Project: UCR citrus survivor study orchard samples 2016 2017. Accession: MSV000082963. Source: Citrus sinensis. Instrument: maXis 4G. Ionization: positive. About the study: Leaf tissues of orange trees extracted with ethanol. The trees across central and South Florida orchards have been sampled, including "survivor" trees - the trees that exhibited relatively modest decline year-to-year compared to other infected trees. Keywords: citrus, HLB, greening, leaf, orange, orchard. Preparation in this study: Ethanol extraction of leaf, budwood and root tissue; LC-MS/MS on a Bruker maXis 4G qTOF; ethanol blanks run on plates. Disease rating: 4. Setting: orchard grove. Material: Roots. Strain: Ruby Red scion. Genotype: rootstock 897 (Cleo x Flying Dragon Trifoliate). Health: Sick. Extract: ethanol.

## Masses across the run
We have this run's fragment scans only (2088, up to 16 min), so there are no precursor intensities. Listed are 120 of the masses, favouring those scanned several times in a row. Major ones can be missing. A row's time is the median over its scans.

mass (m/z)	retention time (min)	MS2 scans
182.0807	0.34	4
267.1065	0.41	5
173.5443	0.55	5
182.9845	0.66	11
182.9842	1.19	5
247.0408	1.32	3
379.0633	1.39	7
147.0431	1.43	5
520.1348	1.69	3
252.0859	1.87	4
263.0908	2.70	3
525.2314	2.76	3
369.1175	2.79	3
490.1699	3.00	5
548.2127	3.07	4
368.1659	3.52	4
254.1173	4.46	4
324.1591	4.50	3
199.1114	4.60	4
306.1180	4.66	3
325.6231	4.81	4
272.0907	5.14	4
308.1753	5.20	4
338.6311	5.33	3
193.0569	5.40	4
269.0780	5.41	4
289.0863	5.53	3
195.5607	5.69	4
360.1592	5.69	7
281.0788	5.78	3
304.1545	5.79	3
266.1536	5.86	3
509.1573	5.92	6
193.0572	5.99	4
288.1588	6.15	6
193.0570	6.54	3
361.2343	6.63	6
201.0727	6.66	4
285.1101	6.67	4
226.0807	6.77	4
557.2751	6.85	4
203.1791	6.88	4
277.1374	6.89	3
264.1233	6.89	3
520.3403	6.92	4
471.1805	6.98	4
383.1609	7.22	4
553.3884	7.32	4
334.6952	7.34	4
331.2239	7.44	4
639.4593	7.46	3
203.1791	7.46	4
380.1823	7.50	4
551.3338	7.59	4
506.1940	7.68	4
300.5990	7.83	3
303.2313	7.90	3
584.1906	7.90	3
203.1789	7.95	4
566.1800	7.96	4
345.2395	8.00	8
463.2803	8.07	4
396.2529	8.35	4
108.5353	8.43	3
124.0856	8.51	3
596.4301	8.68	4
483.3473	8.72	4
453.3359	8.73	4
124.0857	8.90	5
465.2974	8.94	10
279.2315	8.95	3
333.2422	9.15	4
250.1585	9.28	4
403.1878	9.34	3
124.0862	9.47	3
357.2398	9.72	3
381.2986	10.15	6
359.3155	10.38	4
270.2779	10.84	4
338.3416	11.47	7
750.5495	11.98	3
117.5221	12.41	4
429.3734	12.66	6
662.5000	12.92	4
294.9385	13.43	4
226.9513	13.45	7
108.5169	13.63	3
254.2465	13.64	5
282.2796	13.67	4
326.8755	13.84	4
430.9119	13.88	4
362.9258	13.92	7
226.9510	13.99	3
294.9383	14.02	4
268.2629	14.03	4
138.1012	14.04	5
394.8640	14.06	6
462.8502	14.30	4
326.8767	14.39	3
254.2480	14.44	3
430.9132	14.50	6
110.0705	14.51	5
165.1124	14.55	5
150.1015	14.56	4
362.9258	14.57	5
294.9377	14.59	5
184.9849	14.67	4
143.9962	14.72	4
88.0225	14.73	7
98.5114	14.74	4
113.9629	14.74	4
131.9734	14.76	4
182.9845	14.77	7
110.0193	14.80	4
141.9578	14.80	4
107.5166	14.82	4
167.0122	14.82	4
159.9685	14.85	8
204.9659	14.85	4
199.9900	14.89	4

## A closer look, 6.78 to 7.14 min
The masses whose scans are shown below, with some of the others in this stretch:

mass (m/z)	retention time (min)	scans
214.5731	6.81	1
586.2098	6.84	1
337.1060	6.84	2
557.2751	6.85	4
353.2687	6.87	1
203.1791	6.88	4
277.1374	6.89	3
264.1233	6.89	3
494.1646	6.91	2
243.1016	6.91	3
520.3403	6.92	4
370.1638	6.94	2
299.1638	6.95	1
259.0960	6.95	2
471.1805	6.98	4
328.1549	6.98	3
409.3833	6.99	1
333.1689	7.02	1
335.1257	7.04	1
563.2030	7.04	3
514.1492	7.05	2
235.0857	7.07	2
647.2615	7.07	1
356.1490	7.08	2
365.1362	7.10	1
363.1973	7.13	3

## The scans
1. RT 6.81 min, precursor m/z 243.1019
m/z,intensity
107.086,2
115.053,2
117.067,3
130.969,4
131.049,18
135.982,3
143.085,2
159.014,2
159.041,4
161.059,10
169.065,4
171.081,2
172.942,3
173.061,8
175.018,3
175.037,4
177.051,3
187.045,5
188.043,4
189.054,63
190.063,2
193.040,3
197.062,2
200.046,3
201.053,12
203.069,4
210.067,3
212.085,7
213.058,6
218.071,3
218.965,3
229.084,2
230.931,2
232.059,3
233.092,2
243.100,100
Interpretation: Composition C15H15O3+; not identified further. Confidence 1.00. Likely class: Coumarins and derivatives.
Peak formulas, by exact mass:
m/z 131.049 C9H7O+
m/z 161.059 C10H9O2+ loss of C5H6O
m/z 169.065 C12H9O+ loss of C3H6O2
m/z 173.061 C11H9O2+ loss of C4H6O
m/z 175.037 C10H7O3+ loss of C5H8
m/z 189.054 C11H9O3+ loss of C4H6
m/z 201.053 C12H9O3+ loss of C3H6
m/z 203.069 C12H11O3+ loss of C3H4
m/z 243.100 C15H15O3+ (precursor)

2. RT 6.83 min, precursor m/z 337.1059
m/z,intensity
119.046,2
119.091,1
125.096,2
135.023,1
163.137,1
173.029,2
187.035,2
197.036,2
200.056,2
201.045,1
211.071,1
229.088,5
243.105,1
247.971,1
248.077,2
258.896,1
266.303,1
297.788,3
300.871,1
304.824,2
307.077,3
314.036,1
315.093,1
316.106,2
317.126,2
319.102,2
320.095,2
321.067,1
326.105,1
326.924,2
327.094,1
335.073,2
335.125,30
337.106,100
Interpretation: Ion formula probably C18H18NaO5+. Another ion of the same compound would help confirm this.

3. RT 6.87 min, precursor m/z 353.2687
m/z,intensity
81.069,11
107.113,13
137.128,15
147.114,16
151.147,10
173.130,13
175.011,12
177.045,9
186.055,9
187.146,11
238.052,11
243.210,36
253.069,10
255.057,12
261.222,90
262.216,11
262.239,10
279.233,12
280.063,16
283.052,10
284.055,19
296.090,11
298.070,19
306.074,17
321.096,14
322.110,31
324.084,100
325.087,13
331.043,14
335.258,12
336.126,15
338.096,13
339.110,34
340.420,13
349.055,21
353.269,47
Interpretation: Ion formula probably C21H37O4+. Some main peaks are unassigned, so the spectrum may be mixed.

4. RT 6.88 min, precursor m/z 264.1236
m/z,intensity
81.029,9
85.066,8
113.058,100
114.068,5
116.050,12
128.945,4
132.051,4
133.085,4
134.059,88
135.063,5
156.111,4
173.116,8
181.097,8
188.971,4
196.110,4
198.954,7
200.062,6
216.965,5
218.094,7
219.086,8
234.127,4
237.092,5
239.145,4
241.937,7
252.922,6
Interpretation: Ion formula probably C14H18NO4+. Confidence 0.85.
Peak formulas, by exact mass:
m/z 85.066 C5H9O+
m/z 113.058 C6H9O2+
m/z 116.050 C8H6N+
m/z 134.059 C8H8NO+

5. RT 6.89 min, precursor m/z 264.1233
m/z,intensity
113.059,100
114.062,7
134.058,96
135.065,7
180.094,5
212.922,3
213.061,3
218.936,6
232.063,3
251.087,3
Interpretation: Composition C14H18NO4+; not identified further. Confidence 0.91.
Peak formulas, by exact mass:
m/z 113.059 C6H9O2+
m/z 134.058 C8H8NO+

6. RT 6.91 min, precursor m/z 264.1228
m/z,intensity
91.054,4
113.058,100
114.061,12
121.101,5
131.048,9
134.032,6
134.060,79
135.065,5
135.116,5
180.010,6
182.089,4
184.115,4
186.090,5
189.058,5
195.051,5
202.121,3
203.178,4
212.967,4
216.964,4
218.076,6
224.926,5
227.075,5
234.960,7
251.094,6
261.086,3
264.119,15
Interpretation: Composition C14H18NO4+; not identified further. Confidence 0.91.
Peak formulas, by exact mass:
m/z 113.058 C6H9O2+
m/z 121.101 C9H13+
m/z 131.048 C9H7O+
m/z 134.060 C8H8NO+
m/z 135.116 C10H15+
m/z 186.090 C12H12NO+ loss of C2H6O3

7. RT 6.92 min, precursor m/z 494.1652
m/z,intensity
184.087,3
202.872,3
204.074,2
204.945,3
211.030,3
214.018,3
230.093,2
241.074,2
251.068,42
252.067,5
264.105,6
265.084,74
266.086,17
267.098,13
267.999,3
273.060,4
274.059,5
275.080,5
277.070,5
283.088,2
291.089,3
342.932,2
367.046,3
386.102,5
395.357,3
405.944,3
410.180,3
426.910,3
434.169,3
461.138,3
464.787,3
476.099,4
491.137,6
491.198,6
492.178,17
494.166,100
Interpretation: Ion formula probably C29H26NaO6+. What was isolated is the M+1 isotope of that ion. Confidence 0.68.

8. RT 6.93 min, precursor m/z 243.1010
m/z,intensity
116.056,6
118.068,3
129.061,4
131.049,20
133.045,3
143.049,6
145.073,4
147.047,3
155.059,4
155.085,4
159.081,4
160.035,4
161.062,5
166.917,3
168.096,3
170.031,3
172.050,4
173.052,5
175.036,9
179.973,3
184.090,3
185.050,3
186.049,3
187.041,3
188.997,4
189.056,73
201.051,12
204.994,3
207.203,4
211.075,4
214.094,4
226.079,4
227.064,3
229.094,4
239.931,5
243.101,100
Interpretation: Composition C15H15O3+; not identified further. Confidence 0.99. Likely class: Coumarins and derivatives.
Peak formulas, by exact mass:
m/z 131.049 C9H7O+
m/z 143.049 C10H7O+
m/z 155.085 C12H11+ loss of C3H4O3
m/z 159.081 C11H11O+ loss of C4H4O2
m/z 189.056 C11H9O3+ loss of C4H6
m/z 211.075 C14H11O2+ loss of CH4O
m/z 243.101 C15H15O3+ (precursor)
Candidates for C15H16O4 [M+H-H2O]+, with the chance of each:
10% Auraptenol, C=C(C)C(O)Cc1c(OC)ccc2ccc(=O)oc12
90% not listed

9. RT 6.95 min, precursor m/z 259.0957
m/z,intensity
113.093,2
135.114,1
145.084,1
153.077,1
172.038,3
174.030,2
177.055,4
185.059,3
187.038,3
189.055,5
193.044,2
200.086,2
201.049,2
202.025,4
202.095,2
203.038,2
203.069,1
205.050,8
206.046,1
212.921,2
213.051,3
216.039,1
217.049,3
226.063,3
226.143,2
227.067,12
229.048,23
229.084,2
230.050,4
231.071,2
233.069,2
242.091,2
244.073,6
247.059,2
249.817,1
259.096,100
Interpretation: Likely formula C15H14O4 ([M+H]+, ion C15H15O4+). Confidence 0.86.
Peak formulas, by exact mass:
m/z 177.055 C10H9O3+ loss of C5H6O
m/z 185.059 C12H9O2+ loss of C3H6O2
m/z 187.038 C11H7O3+ loss of C4H8O
m/z 189.055 C11H9O3+ loss of C4H6O
m/z 203.069 C12H11O3+ loss of C3H4O
m/z 205.050 C11H9O4+ loss of C4H6
m/z 217.049 C12H9O4+ loss of C3H6
m/z 229.048 C13H9O4+ loss of C2H6
m/z 229.084 C14H13O3+ loss of CH2O
m/z 259.096 C15H15O4+ (precursor)
Candidates for C15H14O4 [M+H]+, with the chance of each:
24% Xanthoxyletin, COc1c2c(cc3oc(=O)ccc13)OC(C)(C)C=C2
7% 5-Methoxyseselin, COc1cc2c(c3oc(=O)ccc13)C=CC(C)(C)O2
69% not listed

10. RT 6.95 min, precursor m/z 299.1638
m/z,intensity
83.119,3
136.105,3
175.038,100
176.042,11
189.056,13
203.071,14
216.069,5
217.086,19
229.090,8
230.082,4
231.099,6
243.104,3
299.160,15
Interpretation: Likely formula C19H22O3 ([M+H]+, ion C19H23O3+). This scan alone may not settle the call. Confidence 0.74.
Peak formulas, by exact mass:
m/z 175.038 C10H7O3+
m/z 203.071 C12H11O3+ loss of C7H12
m/z 217.086 C13H13O3+ loss of C6H10
m/z 299.160 C19H23O3+ (precursor)

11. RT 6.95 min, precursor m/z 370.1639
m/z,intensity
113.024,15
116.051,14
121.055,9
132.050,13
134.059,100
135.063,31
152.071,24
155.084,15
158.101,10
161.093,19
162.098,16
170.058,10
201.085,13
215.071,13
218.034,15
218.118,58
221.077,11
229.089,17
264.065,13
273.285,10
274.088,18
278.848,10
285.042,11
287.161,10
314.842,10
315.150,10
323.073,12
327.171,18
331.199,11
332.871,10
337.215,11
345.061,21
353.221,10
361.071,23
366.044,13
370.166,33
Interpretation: Ion formula probably C21H24NO5+. Some main peaks are unassigned, so the spectrum may be mixed.

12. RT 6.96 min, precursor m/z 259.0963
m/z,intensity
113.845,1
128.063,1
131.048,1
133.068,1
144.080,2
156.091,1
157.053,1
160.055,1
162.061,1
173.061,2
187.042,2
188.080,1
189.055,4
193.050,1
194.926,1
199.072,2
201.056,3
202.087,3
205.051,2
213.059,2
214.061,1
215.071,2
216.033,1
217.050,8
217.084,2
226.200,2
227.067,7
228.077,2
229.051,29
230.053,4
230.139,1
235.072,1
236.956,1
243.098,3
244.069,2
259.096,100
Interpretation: Likely formula C15H14O4 ([M+H]+, ion C15H15O4+). Confidence 0.72.
Peak formulas, by exact mass:
m/z 131.048 C9H7O+
m/z 189.055 C11H9O3+ loss of C4H6O
m/z 193.050 C10H9O4+ loss of C5H6
m/z 201.056 C12H9O3+ loss of C3H6O
m/z 205.051 C11H9O4+ loss of C4H6
m/z 215.071 C13H11O3+ loss of C2H4O
m/z 217.050 C12H9O4+ loss of C3H6
m/z 217.084 C13H13O3+ loss of C2H2O
m/z 229.051 C13H9O4+ loss of C2H6
m/z 259.096 C15H15O4+ (precursor)
Candidates for C15H14O4 [M+H]+, with the chance of each:
18% Alloxanthoxyletin, COc1cc2oc(=O)ccc2c2c1C=CC(C)(C)O2
16% Xanthoxyletin, COc1c2c(cc3oc(=O)ccc13)OC(C)(C)C=C2
9% 4-methoxy-8,8-dimethylpyrano[2,3-f]chromen-2-one, COc1cc(=O)oc2c3c(ccc12)OC(C)(C)C=C3
3% 5-Methoxyseselin, COc1cc2c(c3oc(=O)ccc13)C=CC(C)(C)O2
54% not listed

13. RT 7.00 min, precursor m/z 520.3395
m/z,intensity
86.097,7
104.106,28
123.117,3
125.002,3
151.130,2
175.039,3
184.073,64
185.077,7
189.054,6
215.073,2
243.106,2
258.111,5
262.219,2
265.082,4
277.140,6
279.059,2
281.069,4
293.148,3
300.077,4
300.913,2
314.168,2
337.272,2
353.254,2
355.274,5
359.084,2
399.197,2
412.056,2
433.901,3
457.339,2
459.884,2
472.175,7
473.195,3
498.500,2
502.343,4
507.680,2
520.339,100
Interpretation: Fragments are those of a lysophosphatidylcholine. Mass fits LPC 18:2, C26H50NO7P, as [M+H]+.
Peak formulas, by exact mass:
m/z 86.097 C5H12N+
m/z 104.106 C5H14NO+
m/z 123.117 C9H15+
m/z 175.039 C10H7O3+
m/z 184.073 C5H15NO4P+
m/z 189.054 C11H9O3+
m/z 265.082 C10H18O6P+
m/z 520.339 C26H51NO7P+ (precursor)

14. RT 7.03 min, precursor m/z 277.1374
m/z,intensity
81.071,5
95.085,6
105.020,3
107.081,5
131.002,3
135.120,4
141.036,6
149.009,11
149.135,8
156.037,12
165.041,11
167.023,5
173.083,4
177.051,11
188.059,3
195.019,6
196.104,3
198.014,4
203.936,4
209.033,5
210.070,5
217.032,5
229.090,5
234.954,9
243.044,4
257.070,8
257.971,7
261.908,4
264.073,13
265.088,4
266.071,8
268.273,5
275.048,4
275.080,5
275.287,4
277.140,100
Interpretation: Small ions: 107.081 C3H11N2O2+, 95.085 C7H11+, 81.071 C6H9+.

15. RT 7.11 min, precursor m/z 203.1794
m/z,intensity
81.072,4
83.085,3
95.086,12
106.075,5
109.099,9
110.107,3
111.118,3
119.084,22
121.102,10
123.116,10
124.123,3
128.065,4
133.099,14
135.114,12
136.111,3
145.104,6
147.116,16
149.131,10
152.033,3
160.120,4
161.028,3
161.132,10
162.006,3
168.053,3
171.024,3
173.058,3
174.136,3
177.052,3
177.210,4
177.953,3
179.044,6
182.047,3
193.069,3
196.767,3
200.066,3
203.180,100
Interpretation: Composition C15H23+; not identified further.

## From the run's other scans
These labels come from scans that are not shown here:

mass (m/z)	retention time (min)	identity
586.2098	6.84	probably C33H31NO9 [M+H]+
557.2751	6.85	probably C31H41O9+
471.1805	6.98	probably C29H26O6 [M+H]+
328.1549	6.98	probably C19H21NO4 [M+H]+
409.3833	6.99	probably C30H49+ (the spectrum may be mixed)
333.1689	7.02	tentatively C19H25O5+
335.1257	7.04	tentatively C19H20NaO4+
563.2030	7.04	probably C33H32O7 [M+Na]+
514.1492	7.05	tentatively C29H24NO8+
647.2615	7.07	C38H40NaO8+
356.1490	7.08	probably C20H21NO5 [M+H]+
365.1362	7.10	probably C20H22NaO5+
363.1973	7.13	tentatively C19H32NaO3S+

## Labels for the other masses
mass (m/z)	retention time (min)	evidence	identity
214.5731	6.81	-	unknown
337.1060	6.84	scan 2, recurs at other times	tentatively C18H18NaO5+ (perhaps background, or a peak's tail)
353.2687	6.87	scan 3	tentatively C21H37O4+ (the spectrum may be mixed)
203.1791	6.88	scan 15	probably C15H23+
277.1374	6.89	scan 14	unknown
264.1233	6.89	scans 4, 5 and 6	tentatively C14H18NO4+
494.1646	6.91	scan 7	perhaps an isotope peak of C29H26NaO6+
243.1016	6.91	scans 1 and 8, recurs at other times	C15H15O3+ (perhaps background, or a peak's tail)
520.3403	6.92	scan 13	LPC 18:2, C26H50NO7P [M+H]+
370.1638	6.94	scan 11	tentatively C21H24NO5+ (the spectrum may be mixed)
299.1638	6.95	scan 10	probably C19H22O3 [M+H]+
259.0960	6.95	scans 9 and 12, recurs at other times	probably C15H14O4 [M+H]+ (perhaps background, or a peak's tail)
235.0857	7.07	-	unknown